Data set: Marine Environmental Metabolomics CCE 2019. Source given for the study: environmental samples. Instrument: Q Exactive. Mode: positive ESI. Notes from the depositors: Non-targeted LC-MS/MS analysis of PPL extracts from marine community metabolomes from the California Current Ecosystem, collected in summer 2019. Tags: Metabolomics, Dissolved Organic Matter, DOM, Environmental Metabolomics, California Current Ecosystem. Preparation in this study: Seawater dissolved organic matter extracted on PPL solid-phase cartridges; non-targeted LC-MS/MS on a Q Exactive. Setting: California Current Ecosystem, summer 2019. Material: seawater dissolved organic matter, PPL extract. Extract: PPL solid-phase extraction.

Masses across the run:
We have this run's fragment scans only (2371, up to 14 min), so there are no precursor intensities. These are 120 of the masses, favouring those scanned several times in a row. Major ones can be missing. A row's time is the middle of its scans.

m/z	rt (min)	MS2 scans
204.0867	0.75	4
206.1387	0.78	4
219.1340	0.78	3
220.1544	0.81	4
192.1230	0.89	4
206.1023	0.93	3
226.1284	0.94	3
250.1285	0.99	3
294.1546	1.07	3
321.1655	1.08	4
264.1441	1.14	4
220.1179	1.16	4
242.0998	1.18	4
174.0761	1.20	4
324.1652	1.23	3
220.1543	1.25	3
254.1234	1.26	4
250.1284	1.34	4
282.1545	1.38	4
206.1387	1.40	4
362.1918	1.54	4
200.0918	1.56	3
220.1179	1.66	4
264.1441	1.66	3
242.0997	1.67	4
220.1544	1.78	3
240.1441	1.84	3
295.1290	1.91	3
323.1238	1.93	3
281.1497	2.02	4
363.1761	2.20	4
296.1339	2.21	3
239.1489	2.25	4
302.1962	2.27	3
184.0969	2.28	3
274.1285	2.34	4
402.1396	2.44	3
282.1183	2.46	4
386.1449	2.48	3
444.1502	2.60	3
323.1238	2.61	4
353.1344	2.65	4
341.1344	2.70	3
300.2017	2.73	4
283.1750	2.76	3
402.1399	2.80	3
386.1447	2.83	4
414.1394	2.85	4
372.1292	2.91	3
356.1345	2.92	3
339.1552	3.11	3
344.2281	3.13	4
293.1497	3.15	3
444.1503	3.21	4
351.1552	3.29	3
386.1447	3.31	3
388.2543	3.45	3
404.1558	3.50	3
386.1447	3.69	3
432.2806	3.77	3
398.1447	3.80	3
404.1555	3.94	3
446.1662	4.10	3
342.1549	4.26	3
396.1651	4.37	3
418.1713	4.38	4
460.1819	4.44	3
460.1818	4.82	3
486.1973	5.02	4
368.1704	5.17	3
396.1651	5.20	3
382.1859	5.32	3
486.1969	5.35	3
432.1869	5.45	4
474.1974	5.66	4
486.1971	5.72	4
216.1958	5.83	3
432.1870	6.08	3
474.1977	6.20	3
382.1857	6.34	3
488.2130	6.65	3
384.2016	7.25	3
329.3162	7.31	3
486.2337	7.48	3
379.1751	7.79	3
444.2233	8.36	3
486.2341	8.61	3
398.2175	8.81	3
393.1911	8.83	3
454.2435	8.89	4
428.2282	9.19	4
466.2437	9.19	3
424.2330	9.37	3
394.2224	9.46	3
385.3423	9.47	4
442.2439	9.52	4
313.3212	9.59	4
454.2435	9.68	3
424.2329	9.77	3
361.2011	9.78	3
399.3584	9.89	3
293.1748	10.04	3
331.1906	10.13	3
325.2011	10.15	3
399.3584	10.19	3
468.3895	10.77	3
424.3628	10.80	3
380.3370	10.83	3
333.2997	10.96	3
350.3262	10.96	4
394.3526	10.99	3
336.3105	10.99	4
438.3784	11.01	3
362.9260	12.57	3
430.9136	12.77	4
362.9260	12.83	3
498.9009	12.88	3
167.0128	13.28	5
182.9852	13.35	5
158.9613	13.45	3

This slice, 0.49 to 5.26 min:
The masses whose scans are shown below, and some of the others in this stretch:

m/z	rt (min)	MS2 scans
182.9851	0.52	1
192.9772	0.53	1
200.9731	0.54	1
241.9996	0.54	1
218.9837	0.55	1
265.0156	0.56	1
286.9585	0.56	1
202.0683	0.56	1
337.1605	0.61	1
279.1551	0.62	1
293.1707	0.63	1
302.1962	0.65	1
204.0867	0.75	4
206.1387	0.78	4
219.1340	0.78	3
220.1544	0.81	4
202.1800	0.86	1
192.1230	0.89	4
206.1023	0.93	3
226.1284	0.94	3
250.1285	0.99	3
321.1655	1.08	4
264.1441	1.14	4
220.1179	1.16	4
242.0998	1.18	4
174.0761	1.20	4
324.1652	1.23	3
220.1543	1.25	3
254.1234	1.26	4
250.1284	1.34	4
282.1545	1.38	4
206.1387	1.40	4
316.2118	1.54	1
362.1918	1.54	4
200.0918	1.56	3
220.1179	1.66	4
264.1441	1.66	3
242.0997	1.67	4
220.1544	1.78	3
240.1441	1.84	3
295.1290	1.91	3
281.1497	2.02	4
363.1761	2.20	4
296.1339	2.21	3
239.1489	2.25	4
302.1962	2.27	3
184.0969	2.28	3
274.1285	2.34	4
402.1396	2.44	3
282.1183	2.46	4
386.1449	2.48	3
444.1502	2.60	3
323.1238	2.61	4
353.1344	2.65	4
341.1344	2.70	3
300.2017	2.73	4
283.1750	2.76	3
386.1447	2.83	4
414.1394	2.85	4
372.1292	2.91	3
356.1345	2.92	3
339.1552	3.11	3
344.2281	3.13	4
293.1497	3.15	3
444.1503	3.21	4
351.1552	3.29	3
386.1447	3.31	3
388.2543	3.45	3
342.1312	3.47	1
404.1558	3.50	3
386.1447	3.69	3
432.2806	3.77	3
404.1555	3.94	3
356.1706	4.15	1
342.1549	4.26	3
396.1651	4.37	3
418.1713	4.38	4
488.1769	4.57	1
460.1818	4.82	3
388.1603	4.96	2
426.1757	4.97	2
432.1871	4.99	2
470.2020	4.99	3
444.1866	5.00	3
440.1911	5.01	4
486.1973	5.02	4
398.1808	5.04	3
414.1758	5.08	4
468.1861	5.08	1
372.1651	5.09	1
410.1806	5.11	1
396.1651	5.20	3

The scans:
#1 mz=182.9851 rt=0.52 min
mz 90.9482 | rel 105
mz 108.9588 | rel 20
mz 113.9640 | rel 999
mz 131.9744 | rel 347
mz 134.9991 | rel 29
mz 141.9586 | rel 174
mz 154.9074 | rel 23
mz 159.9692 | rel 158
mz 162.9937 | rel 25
Reads as inorganic or metal-containing ion.

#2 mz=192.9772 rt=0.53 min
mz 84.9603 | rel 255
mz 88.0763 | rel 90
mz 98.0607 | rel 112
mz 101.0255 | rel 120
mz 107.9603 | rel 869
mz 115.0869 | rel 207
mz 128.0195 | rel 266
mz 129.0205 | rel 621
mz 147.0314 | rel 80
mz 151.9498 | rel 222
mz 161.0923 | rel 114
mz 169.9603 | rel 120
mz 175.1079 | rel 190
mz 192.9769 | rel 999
Reads as calcium adduct ion (CaC3H4N3O3Na+).

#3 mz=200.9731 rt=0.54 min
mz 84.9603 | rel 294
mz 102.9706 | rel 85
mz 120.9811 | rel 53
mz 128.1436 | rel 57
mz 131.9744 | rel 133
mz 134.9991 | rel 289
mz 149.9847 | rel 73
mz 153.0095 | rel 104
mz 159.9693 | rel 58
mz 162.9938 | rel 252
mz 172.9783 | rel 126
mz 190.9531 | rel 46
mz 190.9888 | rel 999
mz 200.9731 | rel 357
Reads as calcium adduct ion (CaC8H3NO3+).

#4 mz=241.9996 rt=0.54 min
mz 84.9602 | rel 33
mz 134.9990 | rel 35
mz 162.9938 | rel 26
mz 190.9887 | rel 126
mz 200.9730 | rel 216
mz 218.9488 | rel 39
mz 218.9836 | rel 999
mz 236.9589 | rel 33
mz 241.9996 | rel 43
Reads as inorganic or metal-containing ion.

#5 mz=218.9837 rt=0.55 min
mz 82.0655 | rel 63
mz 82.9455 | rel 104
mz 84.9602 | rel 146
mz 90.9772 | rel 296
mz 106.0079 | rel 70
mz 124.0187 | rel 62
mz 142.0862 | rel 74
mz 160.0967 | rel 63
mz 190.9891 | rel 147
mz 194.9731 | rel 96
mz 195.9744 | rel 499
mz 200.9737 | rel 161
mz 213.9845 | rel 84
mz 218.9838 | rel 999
Reads as inorganic or metal-containing ion.

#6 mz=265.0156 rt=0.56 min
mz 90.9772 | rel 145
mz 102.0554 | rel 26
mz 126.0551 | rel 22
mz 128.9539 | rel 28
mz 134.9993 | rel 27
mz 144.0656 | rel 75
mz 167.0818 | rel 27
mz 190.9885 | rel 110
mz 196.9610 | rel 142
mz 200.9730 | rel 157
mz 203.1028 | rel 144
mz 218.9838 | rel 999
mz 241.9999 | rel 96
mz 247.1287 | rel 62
Reads as metal adduct ion.

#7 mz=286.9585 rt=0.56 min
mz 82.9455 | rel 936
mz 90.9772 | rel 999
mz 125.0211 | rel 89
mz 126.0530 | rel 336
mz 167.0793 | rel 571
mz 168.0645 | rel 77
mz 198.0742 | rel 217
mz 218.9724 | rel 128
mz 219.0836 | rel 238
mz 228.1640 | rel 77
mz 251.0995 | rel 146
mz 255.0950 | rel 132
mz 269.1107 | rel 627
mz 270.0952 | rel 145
Reads as inorganic or metal-containing ion. A better scan would help confirm this.

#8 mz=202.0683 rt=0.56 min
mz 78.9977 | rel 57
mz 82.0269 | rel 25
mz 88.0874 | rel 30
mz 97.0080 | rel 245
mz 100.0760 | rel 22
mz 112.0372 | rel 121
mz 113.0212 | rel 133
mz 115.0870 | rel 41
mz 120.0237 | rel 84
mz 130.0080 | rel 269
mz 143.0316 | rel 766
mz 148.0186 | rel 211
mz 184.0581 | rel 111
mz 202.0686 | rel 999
[M+Na]+ of C6H13NO5; best candidate, uncertain: Glucosamine, NC1C(O)OC(CO)C(O)C1O. Likely class: Organooxygen compounds.
Peak formulas, by exact mass:
  112.0372: C3H7NNaO2+ loss of C3H6O3
  113.0212: C3H6NaO3+ loss of C3H7NO2
  143.0316: C4H8NaO4+ loss of C2H5NO
  184.0581: C6H11NNaO4+ loss of H2O
  202.0686: C6H13NNaO5+ (precursor)
Chance of each structure for C6H13NO5 [M+Na]+:
  Glucosamine, NC1C(O)OC(CO)C(O)C1O: 59%
  2-amino-3,4,5,6-tetrahydroxyhexanal, NC(C=O)C(O)C(O)C(O)CO: 10%
  other: 31%

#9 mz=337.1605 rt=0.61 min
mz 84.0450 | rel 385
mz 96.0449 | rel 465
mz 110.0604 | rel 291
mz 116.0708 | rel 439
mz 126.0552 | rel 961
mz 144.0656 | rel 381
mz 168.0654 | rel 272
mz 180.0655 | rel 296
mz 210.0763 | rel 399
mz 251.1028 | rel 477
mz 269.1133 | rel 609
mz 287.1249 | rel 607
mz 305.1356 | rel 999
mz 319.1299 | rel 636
Losses from the precursor: CH4O to 305.1356. Small ions: 144.0656 C6H10NO3+, 126.0552 C6H8NO2+, 116.0708 C5H10NO2+, 110.0604 C6H8NO+, 96.0449 C5H6NO+, 84.0450 C4H6NO+.

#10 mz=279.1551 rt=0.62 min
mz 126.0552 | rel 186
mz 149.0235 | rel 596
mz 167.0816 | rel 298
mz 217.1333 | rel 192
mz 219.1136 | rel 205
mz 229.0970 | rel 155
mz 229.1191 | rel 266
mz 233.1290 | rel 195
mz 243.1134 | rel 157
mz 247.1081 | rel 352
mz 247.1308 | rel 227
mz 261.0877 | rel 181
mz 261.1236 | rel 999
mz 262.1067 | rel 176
No annotation.

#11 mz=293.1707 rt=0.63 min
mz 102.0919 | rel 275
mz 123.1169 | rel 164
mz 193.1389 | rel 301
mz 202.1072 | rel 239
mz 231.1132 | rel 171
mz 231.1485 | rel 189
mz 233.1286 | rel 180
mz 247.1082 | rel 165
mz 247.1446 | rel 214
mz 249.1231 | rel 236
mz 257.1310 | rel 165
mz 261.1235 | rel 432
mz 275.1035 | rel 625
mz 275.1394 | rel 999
Losses from the precursor: C3H9NO2 to 202.1072. Small ions: 123.1169 C9H15+, 102.0919 C5H12NO+.

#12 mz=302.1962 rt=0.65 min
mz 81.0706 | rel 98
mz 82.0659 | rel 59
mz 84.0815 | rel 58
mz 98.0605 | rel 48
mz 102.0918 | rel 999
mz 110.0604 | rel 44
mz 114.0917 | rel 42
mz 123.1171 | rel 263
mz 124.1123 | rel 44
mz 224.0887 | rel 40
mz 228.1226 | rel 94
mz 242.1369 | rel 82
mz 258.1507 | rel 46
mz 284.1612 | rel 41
Tentative formulas, best first: C15H28NO5+ 0.71. Top candidate: [M+H]+ of C15H27NO5. Under C15H28NO5+: fragment formulas: 228.1226 C11H18NO4+, 124.1123 C8H14N+, 123.1171 C9H15+, 114.0917 C6H12NO+, 110.0604 C6H8NO+, 102.0918 C5H12NO+, 98.0605 C5H8NO+, 84.0815 C5H10N+, 82.0659 C5H8N+, 81.0706 C6H9+.

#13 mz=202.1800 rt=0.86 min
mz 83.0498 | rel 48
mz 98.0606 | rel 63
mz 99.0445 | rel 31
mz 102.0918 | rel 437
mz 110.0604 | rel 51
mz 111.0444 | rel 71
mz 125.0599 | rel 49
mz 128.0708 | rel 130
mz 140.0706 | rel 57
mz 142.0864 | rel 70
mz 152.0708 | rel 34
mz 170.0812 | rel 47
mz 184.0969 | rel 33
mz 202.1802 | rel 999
Tentatively 4-Hydroxy-1-(2-hydroxyethyl)-2,2,6,6-tetramethylpiperidine, CC1(C)CC(O)CC(C)(C)N1CCO or a related isomer (C11H23NO2, [M+H]+).
Peak formulas, by exact mass:
  83.0498: C5H7O+
  98.0606: C5H8NO+
  99.0445: C5H7O2+
  102.0918: C5H12NO+
  202.1802: C11H24NO2+ (precursor)
Chance of each structure for C11H23NO2 [M+H]+:
  4-Hydroxy-1-(2-hydroxyethyl)-2,2,6,6-tetramethylpiperidine, CC1(C)CC(O)CC(C)(C)N1CCO: 28%
  other: 72%

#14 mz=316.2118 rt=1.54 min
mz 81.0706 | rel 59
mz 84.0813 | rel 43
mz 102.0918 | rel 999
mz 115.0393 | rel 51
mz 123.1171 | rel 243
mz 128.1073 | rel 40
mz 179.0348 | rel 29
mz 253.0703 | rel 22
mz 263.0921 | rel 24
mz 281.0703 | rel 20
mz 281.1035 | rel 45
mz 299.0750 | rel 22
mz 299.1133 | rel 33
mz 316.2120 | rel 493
Likely formula C16H29NO5 ([M+H]+, ion C16H30NO5+).
Peak formulas, by exact mass:
  81.0706: C6H9+
  84.0813: C5H10N+
  102.0918: C5H12NO+
  115.0393: C5H7O3+
  123.1171: C9H15+
  316.2120: C16H30NO5+ (precursor)

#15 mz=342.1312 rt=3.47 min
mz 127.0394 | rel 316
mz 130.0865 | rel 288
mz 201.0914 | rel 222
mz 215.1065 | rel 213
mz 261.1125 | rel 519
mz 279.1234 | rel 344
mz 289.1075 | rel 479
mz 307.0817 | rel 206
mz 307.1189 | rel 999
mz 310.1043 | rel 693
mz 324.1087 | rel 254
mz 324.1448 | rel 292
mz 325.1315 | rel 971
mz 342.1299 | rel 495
Reads as metal adduct ion.

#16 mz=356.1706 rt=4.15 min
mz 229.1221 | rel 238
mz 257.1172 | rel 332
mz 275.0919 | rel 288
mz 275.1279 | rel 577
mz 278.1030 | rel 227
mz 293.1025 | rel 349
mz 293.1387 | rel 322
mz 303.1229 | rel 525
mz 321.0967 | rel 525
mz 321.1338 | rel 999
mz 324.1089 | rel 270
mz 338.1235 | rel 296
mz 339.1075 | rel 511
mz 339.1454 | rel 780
Losses from the precursor: NH3 to 339.1454, H2O + NH3 to 321.1338. Tentative formulas, best first: C17H26NO7+ 0.90. Under C17H26NO7+: assigned ions: 339.1454 C17H23O7+, 321.1338 C17H21O6+, 303.1229 C17H19O5+, 293.1387 C16H21O5+, 293.1025 C15H17O6+, 278.1030 C14H16NO5+, 275.1279 C16H19O4+, 275.0919 C15H15O5+, 257.1172 C16H17O3+, 229.1221 C15H17O2+.

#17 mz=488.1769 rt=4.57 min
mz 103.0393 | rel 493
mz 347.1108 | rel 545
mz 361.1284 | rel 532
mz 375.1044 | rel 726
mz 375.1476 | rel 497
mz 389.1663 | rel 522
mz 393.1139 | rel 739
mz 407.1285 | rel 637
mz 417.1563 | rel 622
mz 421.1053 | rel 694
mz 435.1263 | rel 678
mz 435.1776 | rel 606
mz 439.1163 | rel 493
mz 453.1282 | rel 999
Likely formula C21H26O12 ([M+NH4]+, ion C21H30NO12+).

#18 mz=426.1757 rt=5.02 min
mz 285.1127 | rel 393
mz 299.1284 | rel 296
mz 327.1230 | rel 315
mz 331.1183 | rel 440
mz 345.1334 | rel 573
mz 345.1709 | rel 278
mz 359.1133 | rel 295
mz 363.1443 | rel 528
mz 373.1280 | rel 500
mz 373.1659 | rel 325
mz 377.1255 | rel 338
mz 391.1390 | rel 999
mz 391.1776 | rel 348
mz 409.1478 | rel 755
Composition C20H28NO9+; not identified further.
Peak formulas, by exact mass:
  285.1127: C17H17O4+
  299.1284: C18H19O4+
  327.1230: C19H19O5+
  331.1183: C18H19O6+
  345.1334: C19H21O6+
  359.1133: C19H19O7+
  363.1443: C19H23O7+ loss of CH5NO2
  373.1280: C20H21O7+ loss of 2 H2O + NH3
  377.1255: C19H21O8+
  391.1390: C20H23O8+ loss of H2O + NH3

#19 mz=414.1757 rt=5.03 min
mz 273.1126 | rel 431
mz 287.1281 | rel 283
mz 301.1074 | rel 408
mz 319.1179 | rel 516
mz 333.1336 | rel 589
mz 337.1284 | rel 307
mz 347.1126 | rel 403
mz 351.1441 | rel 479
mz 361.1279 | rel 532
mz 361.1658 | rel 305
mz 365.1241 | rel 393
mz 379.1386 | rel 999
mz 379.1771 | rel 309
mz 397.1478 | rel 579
Likely formula C19H24O9 ([M+NH4]+, ion C19H28NO9+).
Peak formulas, by exact mass:
  273.1126: C16H17O4+
  287.1281: C17H19O4+
  301.1074: C17H17O5+
  319.1179: C17H19O6+
  333.1336: C18H21O6+
  337.1284: C17H21O7+ loss of C2H7NO2
  347.1126: C18H19O7+
  351.1441: C18H23O7+ loss of CH5NO2
  361.1279: C19H21O7+ loss of 2 H2O + NH3
  365.1241: C18H21O8+
  379.1386: C19H23O8+ loss of H2O + NH3

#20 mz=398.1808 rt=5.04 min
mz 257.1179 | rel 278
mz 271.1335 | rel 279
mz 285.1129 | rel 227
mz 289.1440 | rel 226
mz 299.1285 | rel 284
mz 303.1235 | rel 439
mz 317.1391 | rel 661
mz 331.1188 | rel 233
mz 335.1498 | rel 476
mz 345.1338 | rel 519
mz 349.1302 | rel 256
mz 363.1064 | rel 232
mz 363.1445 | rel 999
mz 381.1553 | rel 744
Likely formula C19H24O8 ([M+NH4]+, ion C19H28NO8+).
Peak formulas, by exact mass:
  257.1179: C16H17O3+
  271.1335: C17H19O3+
  285.1129: C17H17O4+
  289.1440: C17H21O4+
  299.1285: C18H19O4+
  303.1235: C17H19O5+
  317.1391: C18H21O5+
  331.1188: C18H19O6+
  335.1498: C18H23O6+ loss of CH5NO2
  345.1338: C19H21O6+ loss of 2 H2O + NH3
  349.1302: C18H21O7+
  363.1445: C19H23O7+ loss of H2O + NH3
  381.1553: C19H25O8+ loss of NH3

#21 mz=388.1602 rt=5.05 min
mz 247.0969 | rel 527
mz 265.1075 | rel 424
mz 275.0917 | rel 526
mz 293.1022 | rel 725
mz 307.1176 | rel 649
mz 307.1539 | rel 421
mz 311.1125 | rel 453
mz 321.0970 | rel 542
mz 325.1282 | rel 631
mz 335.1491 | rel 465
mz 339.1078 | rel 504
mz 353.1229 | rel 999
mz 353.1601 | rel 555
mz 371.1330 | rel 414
Likely formula C17H22O9 ([M+NH4]+, ion C17H26NO9+). Likely class: Prenol lipids.
Peak formulas, by exact mass:
  247.0969: C14H15O4+
  265.1075: C14H17O5+
  275.0917: C15H15O5+
  293.1022: C15H17O6+
  307.1176: C16H19O6+
  311.1125: C15H19O7+ loss of C2H7NO2
  321.0970: C16H17O7+
  325.1282: C16H21O7+ loss of CH5NO2
  339.1078: C16H19O8+
  353.1229: C17H21O8+ loss of H2O + NH3
  371.1330: C17H23O9+ loss of NH3

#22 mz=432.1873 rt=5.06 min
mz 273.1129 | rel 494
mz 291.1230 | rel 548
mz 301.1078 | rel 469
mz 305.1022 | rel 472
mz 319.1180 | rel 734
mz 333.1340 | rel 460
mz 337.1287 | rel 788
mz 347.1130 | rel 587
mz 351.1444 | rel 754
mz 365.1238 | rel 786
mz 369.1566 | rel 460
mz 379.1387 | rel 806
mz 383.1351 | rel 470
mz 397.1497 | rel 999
Likely formula C19H26O10 ([M+NH4]+, ion C19H30NO10+).
Peak formulas, by exact mass:
  273.1129: C16H17O4+
  291.1230: C16H19O5+
  301.1078: C17H17O5+
  305.1022: C16H17O6+
  319.1180: C17H19O6+
  333.1340: C18H21O6+
  337.1287: C17H21O7+
  347.1130: C18H19O7+
  351.1444: C18H23O7+
  365.1238: C18H21O8+
  369.1566: C18H25O8+ loss of CH5NO2
  379.1387: C19H23O8+ loss of 2 H2O + NH3
  383.1351: C18H23O9+
  397.1497: C19H25O9+ loss of H2O + NH3

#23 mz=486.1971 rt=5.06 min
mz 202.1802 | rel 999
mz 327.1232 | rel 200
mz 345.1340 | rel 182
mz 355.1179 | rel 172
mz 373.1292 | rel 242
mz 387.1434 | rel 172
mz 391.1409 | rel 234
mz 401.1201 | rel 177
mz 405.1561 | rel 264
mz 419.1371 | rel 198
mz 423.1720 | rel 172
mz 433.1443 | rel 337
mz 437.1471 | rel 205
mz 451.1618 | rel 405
Composition C22H32NO11+; not identified further.
Peak formulas, by exact mass:
  202.1802: C11H24NO2+
  327.1232: C19H19O5+
  345.1340: C19H21O6+
  355.1179: C20H19O6+
  373.1292: C20H21O7+
  387.1434: C21H23O7+
  391.1409: C20H23O8+
  405.1561: C21H25O8+
  437.1471: C21H25O10+
  451.1618: C22H27O10+ loss of H2O + NH3

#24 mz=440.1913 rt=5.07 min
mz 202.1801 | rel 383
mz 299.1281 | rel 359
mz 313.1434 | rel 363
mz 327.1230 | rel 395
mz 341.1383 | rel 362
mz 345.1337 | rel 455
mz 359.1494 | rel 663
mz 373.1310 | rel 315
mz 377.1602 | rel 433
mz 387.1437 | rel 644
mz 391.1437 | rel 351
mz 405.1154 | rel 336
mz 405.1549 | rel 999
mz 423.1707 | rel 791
Composition C21H30NO9+; not identified further.
Peak formulas, by exact mass:
  202.1801: C11H24NO2+
  299.1281: C18H19O4+
  313.1434: C19H21O4+
  327.1230: C19H19O5+
  341.1383: C20H21O5+
  345.1337: C19H21O6+
  359.1494: C20H23O6+
  377.1602: C20H25O7+ loss of CH5NO2
  387.1437: C21H23O7+ loss of 2 H2O + NH3
  405.1549: C21H25O8+ loss of H2O + NH3

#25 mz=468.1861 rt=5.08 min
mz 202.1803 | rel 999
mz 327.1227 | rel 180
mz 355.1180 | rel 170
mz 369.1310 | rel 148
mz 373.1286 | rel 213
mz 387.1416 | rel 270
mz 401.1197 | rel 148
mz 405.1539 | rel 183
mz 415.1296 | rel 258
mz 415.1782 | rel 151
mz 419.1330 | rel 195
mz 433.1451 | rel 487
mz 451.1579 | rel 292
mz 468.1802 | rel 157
Composition C22H30NO10+; not identified further. This ion alone may not settle the call.
Peak formulas, by exact mass:
  202.1803: C11H24NO2+
  327.1227: C19H19O5+
  355.1180: C20H19O6+
  373.1286: C20H21O7+
  405.1539: C21H25O8+ loss of CH5NO2
  419.1330: C21H23O9+

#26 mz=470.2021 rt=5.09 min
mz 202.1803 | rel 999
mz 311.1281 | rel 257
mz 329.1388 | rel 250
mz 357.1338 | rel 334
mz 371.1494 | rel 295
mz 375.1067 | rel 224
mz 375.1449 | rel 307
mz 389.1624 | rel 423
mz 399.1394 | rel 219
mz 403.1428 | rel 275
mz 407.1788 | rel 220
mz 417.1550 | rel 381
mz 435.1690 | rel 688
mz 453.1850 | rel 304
Composition C22H32NO10+; not identified further.
Peak formulas, by exact mass:
  202.1803: C11H24NO2+
  311.1281: C19H19O4+
  329.1388: C19H21O5+
  357.1338: C20H21O6+
  371.1494: C21H23O6+
  375.1067: C19H19O8+
  375.1449: C20H23O7+
  407.1788: C17H29NO10+•
  417.1550: C22H25O8+ loss of 2 H2O + NH3

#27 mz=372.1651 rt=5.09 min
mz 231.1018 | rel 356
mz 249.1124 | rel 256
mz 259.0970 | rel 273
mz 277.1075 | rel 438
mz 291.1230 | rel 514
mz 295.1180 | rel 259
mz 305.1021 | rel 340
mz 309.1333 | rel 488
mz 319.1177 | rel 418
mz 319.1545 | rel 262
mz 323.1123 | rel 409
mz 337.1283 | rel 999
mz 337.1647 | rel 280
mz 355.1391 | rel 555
Likely formula C17H22O8 ([M+NH4]+, ion C17H26NO8+).
Peak formulas, by exact mass:
  231.1018: C14H15O3+
  249.1124: C14H17O4+
  259.0970: C15H15O4+
  277.1075: C15H17O5+
  291.1230: C16H19O5+
  295.1180: C15H19O6+ loss of C2H7NO2
  305.1021: C16H17O6+
  309.1333: C16H21O6+ loss of CH5NO2
  319.1177: C17H19O6+ loss of 2 H2O + NH3
  323.1123: C16H19O7+
  337.1283: C17H21O7+ loss of H2O + NH3
  355.1391: C17H23O8+ loss of NH3

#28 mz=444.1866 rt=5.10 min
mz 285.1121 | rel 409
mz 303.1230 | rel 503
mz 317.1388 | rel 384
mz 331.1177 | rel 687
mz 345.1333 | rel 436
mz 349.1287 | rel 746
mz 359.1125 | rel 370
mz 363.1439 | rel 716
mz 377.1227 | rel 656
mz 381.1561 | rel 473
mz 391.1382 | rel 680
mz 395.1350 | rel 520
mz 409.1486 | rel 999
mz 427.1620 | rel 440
Composition C20H30NO10+; not identified further.
Peak formulas, by exact mass:
  285.1121: C17H17O4+
  303.1230: C17H19O5+
  317.1388: C18H21O5+
  331.1177: C18H19O6+
  345.1333: C19H21O6+
  349.1287: C18H21O7+
  359.1125: C19H19O7+
  363.1439: C19H23O7+
  377.1227: C19H21O8+
  381.1561: C19H25O8+ loss of CH5NO2
  391.1382: C20H23O8+ loss of 2 H2O + NH3
  395.1350: C19H23O9+
  409.1486: C20H25O9+ loss of H2O + NH3
  427.1620: C20H27O10+ loss of NH3

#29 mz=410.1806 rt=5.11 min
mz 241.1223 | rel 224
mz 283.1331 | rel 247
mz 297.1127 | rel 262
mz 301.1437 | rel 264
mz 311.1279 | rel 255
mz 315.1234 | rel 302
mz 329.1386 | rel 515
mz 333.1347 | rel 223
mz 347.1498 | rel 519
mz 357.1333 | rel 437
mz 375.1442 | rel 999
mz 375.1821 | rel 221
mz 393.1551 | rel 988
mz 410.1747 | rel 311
Composition C20H28NO8+; not identified further.
Peak formulas, by exact mass:
  241.1223: C16H17O2+
  283.1331: C18H19O3+
  297.1127: C18H17O4+
  301.1437: C18H21O4+
  311.1279: C19H19O4+
  315.1234: C18H19O5+
  329.1386: C19H21O5+
  333.1347: C18H21O6+ loss of C2H7NO2
  347.1498: C19H23O6+ loss of CH5NO2
  357.1333: C20H21O6+ loss of 2 H2O + NH3
  375.1442: C20H23O7+ loss of H2O + NH3
  393.1551: C20H25O8+ loss of NH3

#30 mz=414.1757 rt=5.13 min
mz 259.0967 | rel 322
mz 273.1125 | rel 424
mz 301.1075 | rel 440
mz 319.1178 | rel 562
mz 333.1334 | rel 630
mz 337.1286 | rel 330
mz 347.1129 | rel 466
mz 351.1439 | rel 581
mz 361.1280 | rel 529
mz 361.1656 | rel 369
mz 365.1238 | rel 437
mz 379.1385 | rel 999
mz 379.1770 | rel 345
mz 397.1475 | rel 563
Likely formula C19H24O9 ([M+NH4]+, ion C19H28NO9+).
Peak formulas, by exact mass:
  273.1125: C16H17O4+
  301.1075: C17H17O5+
  319.1178: C17H19O6+
  333.1334: C18H21O6+
  337.1286: C17H21O7+ loss of C2H7NO2
  347.1129: C18H19O7+
  351.1439: C18H23O7+ loss of CH5NO2
  361.1280: C19H21O7+ loss of 2 H2O + NH3
  365.1238: C18H21O8+
  379.1385: C19H23O8+ loss of H2O + NH3

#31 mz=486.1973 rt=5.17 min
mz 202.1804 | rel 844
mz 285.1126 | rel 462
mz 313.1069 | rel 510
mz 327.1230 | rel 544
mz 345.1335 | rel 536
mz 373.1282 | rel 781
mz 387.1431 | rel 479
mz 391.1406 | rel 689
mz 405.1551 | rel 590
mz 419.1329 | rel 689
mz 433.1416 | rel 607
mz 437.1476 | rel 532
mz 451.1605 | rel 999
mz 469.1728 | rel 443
Composition C22H32NO11+; not identified further.
Peak formulas, by exact mass:
  202.1804: C11H24NO2+
  327.1230: C19H19O5+
  345.1335: C19H21O6+
  373.1282: C20H21O7+
  387.1431: C21H23O7+
  391.1406: C20H23O8+
  405.1551: C21H25O8+
  419.1329: C21H23O9+
  451.1605: C22H27O10+ loss of H2O + NH3
  469.1728: C22H29O11+ loss of NH3

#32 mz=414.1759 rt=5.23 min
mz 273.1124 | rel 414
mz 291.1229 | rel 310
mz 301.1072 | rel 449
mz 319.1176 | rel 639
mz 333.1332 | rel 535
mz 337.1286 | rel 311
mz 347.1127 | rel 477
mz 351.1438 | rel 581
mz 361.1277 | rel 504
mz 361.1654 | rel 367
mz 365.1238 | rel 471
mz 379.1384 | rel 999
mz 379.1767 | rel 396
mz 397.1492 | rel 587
Likely formula C19H24O9 ([M+NH4]+, ion C19H28NO9+).
Peak formulas, by exact mass:
  273.1124: C16H17O4+
  291.1229: C16H19O5+
  301.1072: C17H17O5+
  319.1176: C17H19O6+
  333.1332: C18H21O6+
  337.1286: C17H21O7+ loss of C2H7NO2
  347.1127: C18H19O7+
  351.1438: C18H23O7+ loss of CH5NO2
  361.1277: C19H21O7+ loss of 2 H2O + NH3
  365.1238: C18H21O8+
  379.1384: C19H23O8+ loss of H2O + NH3
  397.1492: C19H25O9+ loss of NH3

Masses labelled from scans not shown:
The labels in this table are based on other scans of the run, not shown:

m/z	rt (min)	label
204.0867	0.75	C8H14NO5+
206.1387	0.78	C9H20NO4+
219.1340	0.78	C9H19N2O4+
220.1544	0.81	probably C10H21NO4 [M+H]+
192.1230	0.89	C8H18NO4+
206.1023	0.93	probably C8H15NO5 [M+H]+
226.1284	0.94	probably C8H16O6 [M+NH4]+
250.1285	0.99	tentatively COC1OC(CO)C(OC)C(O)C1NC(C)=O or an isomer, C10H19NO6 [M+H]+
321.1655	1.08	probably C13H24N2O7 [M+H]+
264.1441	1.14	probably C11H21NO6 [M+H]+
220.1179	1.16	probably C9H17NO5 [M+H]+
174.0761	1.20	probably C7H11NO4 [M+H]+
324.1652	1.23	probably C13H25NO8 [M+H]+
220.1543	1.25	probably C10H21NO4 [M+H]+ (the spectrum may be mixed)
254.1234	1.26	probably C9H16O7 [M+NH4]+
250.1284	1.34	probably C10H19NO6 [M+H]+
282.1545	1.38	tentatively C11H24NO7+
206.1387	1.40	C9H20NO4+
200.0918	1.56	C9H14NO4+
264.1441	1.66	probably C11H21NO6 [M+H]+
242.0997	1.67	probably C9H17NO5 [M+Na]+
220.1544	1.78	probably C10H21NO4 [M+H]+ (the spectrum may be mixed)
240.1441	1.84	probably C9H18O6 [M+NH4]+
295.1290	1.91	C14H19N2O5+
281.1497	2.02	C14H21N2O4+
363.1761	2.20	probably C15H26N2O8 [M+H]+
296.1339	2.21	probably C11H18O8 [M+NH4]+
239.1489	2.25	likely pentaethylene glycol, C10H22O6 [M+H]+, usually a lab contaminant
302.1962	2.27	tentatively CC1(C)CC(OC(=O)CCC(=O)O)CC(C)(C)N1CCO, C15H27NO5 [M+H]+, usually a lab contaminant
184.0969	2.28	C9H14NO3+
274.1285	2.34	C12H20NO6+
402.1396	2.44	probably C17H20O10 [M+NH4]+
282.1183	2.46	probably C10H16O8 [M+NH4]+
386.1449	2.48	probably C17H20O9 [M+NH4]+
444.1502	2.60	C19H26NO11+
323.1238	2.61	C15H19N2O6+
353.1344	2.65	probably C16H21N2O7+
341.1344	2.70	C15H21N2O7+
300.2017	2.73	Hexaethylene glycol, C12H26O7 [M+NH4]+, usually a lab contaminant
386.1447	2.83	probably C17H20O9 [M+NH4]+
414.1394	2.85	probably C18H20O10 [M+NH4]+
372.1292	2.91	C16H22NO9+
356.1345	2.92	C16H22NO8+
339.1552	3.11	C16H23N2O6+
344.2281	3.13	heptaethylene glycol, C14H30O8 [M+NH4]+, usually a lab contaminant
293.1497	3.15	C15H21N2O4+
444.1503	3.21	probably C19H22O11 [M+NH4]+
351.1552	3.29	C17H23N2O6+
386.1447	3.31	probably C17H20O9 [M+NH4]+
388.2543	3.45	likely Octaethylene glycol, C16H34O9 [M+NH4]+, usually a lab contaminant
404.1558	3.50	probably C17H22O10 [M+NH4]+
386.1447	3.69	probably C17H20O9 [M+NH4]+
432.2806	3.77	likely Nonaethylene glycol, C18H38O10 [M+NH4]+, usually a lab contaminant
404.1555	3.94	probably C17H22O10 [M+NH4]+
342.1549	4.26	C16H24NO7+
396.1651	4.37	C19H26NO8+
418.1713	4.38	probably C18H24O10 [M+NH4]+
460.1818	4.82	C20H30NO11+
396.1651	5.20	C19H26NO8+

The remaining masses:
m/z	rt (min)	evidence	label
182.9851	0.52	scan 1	probably an inorganic or metal-containing ion
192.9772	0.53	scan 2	probably a calcium adduct ion
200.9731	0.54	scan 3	probably a calcium adduct ion
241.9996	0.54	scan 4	probably an inorganic or metal-containing ion
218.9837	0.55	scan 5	probably an inorganic or metal-containing ion
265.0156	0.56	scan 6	probably a metal adduct ion
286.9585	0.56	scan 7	probably an inorganic or metal-containing ion
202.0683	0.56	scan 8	tentatively Glucosamine, C6H13NO5 [M+Na]+
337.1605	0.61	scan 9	unlabelled
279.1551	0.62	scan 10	unlabelled
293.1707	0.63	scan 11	unlabelled
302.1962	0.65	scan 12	unlabelled
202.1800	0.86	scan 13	tentatively 4-Hydroxy-1-(2-hydroxyethyl)-2,2,6,6-tetramethylpiperidine or an isomer, C11H23NO2 [M+H]+, usually a lab contaminant
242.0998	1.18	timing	probably [M+Na]+ of the molecule that gives 220.1179 (C9H17NO5)
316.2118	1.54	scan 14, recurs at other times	probably C16H29NO5 [M+H]+ (perhaps background, or a peak's tail)
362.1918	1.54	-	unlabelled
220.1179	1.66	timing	probably [M+H]+ of the molecule that gives 242.0997 (C9H17NO5)
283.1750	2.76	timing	probably [M+H]+ of the molecule that gives 300.2017 (Hexaethylene glycol), usually a lab contaminant
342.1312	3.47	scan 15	probably a metal adduct ion
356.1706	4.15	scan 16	unlabelled
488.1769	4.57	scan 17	probably C21H26O12 [M+NH4]+
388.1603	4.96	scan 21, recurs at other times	probably C17H22O9 [M+NH4]+ (perhaps background, or a peak's tail)
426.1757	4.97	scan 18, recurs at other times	C20H28NO9+ (perhaps background, or a peak's tail)
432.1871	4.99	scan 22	probably C19H26O10 [M+NH4]+
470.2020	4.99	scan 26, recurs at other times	C22H32NO10+ (perhaps background, or a peak's tail)
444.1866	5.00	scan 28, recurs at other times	C20H30NO10+ (perhaps background, or a peak's tail)
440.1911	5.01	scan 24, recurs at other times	C21H30NO9+ (perhaps background, or a peak's tail)
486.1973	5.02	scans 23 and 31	C22H32NO11+
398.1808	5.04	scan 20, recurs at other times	probably C19H24O8 [M+NH4]+ (perhaps background, or a peak's tail)
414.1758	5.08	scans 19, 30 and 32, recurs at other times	probably C19H24O9 [M+NH4]+ (perhaps background, or a peak's tail)
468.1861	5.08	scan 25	probably C22H30NO10+
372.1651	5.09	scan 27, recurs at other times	probably C17H22O8 [M+NH4]+ (perhaps background, or a peak's tail)
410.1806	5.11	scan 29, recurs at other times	C20H28NO8+ (perhaps background, or a peak's tail)

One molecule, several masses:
- At 1.16 min, 2 masses probably come from one molecule, C9H17NO5: 220.1179 [M+H]+ and 242.0998 [M+Na]+.
- At 1.67 min, 2 masses probably come from one molecule, C9H17NO5: 242.0997 [M+Na]+ and 220.1179 [M+H]+.
- At 2.73 min, 2 masses probably come from one molecule, Hexaethylene glycol (C12H26O7), usually a lab contaminant: 300.2017 [M+NH4]+ and 283.1750 [M+H]+.